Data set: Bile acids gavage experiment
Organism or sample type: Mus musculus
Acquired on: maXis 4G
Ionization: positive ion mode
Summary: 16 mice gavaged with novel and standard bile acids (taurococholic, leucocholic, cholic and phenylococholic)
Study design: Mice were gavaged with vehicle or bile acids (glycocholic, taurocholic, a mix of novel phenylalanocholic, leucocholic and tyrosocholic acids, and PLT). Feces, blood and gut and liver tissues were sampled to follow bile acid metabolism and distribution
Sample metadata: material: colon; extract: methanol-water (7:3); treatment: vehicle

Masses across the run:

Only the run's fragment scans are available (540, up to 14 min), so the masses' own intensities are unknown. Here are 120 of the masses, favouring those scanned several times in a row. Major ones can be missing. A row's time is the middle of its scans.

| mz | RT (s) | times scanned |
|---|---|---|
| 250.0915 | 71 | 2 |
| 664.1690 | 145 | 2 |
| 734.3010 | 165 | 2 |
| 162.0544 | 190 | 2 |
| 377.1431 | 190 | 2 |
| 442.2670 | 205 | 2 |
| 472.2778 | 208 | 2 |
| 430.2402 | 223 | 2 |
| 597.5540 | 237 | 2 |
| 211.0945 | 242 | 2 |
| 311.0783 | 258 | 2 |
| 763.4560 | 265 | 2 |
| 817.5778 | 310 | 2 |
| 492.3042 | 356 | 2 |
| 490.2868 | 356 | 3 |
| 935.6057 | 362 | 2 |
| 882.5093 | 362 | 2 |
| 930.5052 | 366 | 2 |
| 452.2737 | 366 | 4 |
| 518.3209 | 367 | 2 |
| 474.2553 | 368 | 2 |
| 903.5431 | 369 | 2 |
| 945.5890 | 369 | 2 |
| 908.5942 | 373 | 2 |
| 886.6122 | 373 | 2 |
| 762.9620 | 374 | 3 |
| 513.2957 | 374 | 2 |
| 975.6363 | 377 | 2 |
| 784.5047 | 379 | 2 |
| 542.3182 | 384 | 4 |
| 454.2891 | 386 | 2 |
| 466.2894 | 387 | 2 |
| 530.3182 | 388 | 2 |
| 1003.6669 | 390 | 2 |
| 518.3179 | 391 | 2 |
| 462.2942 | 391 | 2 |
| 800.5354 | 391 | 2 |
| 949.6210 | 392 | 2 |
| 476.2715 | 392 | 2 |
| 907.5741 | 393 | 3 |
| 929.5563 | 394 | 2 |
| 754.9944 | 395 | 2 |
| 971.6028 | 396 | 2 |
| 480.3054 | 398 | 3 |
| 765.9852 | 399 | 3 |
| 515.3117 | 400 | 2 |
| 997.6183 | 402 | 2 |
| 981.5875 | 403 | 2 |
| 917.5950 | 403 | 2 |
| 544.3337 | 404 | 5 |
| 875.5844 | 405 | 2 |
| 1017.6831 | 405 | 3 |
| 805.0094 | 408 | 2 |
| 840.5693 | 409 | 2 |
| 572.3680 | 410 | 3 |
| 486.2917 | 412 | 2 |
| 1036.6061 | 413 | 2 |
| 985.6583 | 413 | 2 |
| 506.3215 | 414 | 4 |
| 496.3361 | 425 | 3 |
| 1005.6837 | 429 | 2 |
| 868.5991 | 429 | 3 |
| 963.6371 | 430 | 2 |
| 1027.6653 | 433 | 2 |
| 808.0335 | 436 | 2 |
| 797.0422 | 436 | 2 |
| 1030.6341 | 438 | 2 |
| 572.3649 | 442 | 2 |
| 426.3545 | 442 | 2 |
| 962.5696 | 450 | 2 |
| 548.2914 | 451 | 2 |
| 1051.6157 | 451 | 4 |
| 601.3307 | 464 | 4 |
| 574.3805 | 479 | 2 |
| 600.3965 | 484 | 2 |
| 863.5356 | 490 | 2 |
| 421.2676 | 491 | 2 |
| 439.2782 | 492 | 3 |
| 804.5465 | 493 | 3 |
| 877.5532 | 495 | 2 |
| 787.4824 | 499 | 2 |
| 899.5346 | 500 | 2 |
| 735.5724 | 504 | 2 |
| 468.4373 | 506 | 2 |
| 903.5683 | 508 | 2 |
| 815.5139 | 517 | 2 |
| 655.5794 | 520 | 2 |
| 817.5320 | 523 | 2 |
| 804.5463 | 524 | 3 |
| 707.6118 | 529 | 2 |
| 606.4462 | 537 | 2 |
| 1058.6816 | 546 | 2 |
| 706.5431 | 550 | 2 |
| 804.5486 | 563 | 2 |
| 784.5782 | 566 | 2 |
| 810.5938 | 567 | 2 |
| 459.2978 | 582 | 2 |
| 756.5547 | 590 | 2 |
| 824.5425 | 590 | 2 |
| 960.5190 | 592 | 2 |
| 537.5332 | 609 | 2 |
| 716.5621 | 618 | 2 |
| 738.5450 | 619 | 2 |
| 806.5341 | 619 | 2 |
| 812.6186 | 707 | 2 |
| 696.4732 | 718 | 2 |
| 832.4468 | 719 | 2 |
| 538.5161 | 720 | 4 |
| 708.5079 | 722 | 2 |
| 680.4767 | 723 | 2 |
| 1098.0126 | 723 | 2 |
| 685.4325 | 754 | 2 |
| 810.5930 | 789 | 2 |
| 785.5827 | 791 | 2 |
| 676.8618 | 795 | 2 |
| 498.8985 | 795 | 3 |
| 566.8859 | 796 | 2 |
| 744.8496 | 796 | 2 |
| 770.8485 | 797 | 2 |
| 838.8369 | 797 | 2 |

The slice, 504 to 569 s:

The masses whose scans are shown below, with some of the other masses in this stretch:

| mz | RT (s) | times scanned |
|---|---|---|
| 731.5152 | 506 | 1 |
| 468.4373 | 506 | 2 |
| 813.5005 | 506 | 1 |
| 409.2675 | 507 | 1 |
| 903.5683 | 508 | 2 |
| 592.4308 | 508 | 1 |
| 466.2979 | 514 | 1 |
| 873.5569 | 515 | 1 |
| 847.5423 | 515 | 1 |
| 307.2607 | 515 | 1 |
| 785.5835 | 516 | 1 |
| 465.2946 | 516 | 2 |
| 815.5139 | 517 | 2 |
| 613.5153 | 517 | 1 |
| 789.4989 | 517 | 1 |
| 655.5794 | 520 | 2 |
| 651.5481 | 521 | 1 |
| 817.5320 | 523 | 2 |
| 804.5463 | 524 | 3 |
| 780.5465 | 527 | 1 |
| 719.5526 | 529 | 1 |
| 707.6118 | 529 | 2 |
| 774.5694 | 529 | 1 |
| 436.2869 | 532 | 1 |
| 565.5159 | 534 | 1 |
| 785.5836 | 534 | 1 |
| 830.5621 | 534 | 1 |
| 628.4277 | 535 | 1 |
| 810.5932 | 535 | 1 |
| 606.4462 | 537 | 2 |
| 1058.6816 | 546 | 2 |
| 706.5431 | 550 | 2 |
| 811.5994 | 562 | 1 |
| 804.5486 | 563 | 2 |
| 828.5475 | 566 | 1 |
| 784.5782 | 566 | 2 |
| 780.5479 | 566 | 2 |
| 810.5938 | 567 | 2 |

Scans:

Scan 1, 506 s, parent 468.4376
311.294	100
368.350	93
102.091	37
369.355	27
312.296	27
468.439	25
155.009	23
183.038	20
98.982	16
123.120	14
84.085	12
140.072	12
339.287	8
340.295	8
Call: Tentatively CCCCCCCCCCCCCCCCCC(=O)OCCN1C(C)(C)CC(O)CC1(C)C or a related isomer (C29H57NO3, [M+H]+).

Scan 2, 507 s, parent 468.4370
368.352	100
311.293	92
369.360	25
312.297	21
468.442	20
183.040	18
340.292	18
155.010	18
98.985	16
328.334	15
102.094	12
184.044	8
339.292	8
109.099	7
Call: Likely CCCCCCCCCCCCCCCCCC(=O)OCCN1C(C)(C)CC(O)CC1(C)C or a close isomer (C29H57NO3, [M+H]+). Estimated probability 0.71. Likely class: Fatty Acyls. This scan alone may not settle the call.

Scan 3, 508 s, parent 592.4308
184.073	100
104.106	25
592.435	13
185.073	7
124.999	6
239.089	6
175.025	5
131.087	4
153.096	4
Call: [M+H]+ of LPC 23:1, C31H62NO7P (rule-based lipid annotation).

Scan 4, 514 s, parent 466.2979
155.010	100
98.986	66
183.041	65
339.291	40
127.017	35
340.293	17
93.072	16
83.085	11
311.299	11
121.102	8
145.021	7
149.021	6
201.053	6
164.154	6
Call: C23H46O7P+; most likely C23H45O7P as [M+H]+. No structure assigned. What was isolated is the M+1 isotope of that ion. Estimated probability 0.81.

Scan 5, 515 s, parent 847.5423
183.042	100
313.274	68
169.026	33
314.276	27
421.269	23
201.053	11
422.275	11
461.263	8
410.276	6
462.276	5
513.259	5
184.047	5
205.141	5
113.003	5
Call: Tentative composition C46H81NaO10P+. Another ion of the same compound would help confirm this. Estimated probability 0.69.

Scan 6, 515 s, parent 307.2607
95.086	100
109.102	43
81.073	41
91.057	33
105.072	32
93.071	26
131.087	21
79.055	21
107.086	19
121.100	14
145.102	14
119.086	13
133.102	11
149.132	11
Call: Composition C20H35O2+; not identified further. This scan alone may not settle the call. Estimated probability 0.97.

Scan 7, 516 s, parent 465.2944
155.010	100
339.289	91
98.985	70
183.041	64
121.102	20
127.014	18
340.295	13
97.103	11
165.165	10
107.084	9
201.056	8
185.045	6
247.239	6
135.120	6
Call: C23H46O7P+; most likely C23H45O7P as [M+H]+. No structure assigned. Estimated probability 0.88. Likely class: Glycerophospholipids. This scan alone may not settle the call.
Candidates for C23H45O7P [M+H]+, with the chance of each: CCCCCCCCC=CCCCCCCCC(=O)OCC(O)COP(=O)(O)OCC 0.42; CCCCCCCCC=CCCCCCCCC(=O)OCC(O)COP(=O)(OC)OC 0.08; none of these 0.50

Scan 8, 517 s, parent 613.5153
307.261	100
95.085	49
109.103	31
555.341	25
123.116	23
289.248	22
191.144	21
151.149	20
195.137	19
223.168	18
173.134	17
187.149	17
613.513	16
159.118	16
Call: Tentative composition C40H69O4+. Another ion of the same compound would help confirm this.

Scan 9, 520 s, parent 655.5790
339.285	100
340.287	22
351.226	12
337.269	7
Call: Tentative composition C38H80NaO6+. This scan alone may not settle the call.

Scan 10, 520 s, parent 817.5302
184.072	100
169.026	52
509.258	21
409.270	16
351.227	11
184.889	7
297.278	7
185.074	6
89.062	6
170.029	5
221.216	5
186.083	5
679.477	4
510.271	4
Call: Likely the lipid PC 34:5;O3 (C42H74NO11P, [M+NH4]+). Estimated probability 0.76.

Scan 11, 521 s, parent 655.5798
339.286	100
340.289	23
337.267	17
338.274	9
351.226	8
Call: Tentative composition C38H80NaO6+. This scan alone may not settle the call. Estimated probability 0.74.

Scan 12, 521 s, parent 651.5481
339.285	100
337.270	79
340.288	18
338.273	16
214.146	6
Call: Composition C38H76NaO6+; not identified further.

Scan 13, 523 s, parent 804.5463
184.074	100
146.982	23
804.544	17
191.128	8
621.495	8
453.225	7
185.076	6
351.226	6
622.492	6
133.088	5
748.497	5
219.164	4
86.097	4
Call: Likely the lipid PC 38:7 (C46H78NO8P, [M+H]+). Estimated probability 0.89.

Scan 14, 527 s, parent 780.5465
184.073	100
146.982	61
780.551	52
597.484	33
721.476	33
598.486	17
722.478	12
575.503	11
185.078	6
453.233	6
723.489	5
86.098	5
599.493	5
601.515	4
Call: Losses from the precursor: C3H9N to 721.476. Tentative composition C42H80NNaO8P+. Estimated probability 0.62.

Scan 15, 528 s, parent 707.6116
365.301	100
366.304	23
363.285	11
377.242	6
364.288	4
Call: Composition C42H84NaO6+; not identified further. Estimated probability 0.98.

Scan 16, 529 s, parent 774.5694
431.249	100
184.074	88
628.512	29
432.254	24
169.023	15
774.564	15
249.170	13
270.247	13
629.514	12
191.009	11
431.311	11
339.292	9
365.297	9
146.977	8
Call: Tentative composition C46H81NO6P+. This scan alone may not settle the call.

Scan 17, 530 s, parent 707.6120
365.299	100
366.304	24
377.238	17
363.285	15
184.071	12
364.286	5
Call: Composition C42H84NaO6+; not identified further. This scan alone may not settle the call.

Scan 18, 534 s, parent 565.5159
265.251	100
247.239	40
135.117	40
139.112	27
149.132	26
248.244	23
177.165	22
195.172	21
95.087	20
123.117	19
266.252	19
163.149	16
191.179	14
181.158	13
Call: Tentative composition C36H69O4+. This scan alone may not settle the call.

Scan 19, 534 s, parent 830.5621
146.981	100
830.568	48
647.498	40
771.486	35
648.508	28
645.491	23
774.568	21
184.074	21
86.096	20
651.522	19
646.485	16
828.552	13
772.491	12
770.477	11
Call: Tentative composition C46H82NNaO8P+. Estimated probability 0.63. Likely class: Glycerophospholipids.

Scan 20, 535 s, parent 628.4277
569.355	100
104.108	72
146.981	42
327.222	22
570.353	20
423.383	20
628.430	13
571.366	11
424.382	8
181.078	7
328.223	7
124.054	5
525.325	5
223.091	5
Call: Likely the lipid LPC 24:1 (C32H64NO7P, [M+Na]+). Estimated probability 0.88.

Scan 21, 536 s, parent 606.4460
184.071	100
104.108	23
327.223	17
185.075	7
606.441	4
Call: Comes out with scan 20, and the two masses fit one molecule, C32H64NO7P, as [M+Na]+ there and [M+H]+ here. The ion is then C32H65NO7P+.

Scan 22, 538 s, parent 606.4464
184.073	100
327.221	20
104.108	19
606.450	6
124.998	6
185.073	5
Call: Elutes with scan 20, and together they fit one molecule, C32H64NO7P, as [M+Na]+ there and [M+H]+ here. Lipid: LPC 24:1 (C32H64NO7P, [M+H]+). Double-bond position and branching are not determined.

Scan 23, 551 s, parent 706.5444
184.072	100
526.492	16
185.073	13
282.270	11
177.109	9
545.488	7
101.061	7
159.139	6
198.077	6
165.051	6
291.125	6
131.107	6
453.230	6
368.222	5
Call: Small ions: 159.139 C9H19O2+, 131.107 C7H15O2+, 101.061 C5H9O2+. Tentative formulas, best first: C37H77N3O7P+ 0.13.

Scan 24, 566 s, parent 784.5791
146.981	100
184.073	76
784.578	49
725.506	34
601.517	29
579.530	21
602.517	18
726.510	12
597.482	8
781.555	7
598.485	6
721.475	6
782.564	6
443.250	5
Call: Composition C44H83NO8P+; not identified further.

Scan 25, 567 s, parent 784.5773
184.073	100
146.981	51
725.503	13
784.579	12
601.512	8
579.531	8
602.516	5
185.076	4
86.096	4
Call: [M+H]+ of PC 36:3, C44H82NO8P. Estimated probability 0.95.

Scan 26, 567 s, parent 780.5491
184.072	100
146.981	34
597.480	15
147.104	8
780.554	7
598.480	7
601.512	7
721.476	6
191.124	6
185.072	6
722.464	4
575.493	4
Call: Tentative composition C42H80NNaO8P+. Estimated probability 0.62. Likely class: Glycerophospholipids.

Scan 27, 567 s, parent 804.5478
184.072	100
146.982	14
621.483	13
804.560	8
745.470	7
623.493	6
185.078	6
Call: Composition C46H79NO8P+; not identified further. Estimated probability 0.94. Likely class: Glycerophospholipids.

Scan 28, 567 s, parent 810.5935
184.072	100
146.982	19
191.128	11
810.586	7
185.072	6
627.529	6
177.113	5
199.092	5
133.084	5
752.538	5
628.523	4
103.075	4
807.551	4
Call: Likely the lipid PC 38:4 (C46H84NO8P, [M+H]+). Estimated probability 0.84.

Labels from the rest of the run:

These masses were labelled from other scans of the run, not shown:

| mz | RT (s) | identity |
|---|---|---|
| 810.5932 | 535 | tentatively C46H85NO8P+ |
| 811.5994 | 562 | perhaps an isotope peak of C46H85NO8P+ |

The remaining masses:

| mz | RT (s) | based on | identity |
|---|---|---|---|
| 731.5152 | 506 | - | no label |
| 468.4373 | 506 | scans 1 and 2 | likely CCCCCCCCCCCCCCCCCC(=O)OCCN1C(C)(C)CC(O)CC1(C)C or an isomer, C29H57NO3 [M+H]+, usually a lab contaminant |
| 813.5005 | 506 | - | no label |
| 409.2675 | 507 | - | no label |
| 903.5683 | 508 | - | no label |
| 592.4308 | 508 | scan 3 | LPC 23:1, C31H62NO7P [M+H]+ |
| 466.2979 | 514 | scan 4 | perhaps an isotope peak of C23H46O7P+ |
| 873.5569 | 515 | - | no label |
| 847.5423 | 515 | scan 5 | tentatively C46H81NaO10P+ |
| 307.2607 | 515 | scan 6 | probably C20H35O2+ |
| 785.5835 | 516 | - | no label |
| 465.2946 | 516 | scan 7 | probably C23H45O7P [M+H]+ |
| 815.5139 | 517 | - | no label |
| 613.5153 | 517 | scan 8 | tentatively C40H69O4+ |
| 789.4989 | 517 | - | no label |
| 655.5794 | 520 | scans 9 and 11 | tentatively C38H80NaO6+ |
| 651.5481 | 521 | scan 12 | probably C38H76NaO6+ |
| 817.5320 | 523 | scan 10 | likely PC 34:5;O3, C42H74NO11P [M+NH4]+ |
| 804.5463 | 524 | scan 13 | likely PC 38:7, C46H78NO8P [M+H]+ |
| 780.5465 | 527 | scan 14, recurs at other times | tentatively C42H80NNaO8P+ (perhaps background, or a peak's tail) |
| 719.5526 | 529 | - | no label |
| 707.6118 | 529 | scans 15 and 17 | C42H84NaO6+ |
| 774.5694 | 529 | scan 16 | tentatively C46H81NO6P+ |
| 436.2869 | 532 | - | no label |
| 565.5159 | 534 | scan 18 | tentatively C36H69O4+ |
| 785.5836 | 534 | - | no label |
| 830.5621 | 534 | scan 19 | tentatively C46H82NNaO8P+ |
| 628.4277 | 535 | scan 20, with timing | probably [M+Na]+ of the molecule that gives 606.4462 (LPC 24:1) |
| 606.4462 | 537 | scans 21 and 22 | LPC 24:1, C32H64NO7P [M+H]+ |
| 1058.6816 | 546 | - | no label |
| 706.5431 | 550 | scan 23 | no label |
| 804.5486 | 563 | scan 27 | C46H79NO8P+ |
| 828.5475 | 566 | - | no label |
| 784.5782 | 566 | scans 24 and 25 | PC 36:3, C44H82NO8P [M+H]+ |
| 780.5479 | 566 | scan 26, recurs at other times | tentatively C42H80NNaO8P+ (perhaps background, or a peak's tail) |
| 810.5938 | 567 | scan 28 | likely PC 38:4, C46H84NO8P [M+H]+ |

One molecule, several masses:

- At 537 s, 2 masses probably come from one molecule, LPC 24:1 (C32H64NO7P): 606.4462 [M+H]+ and 628.4277 [M+Na]+.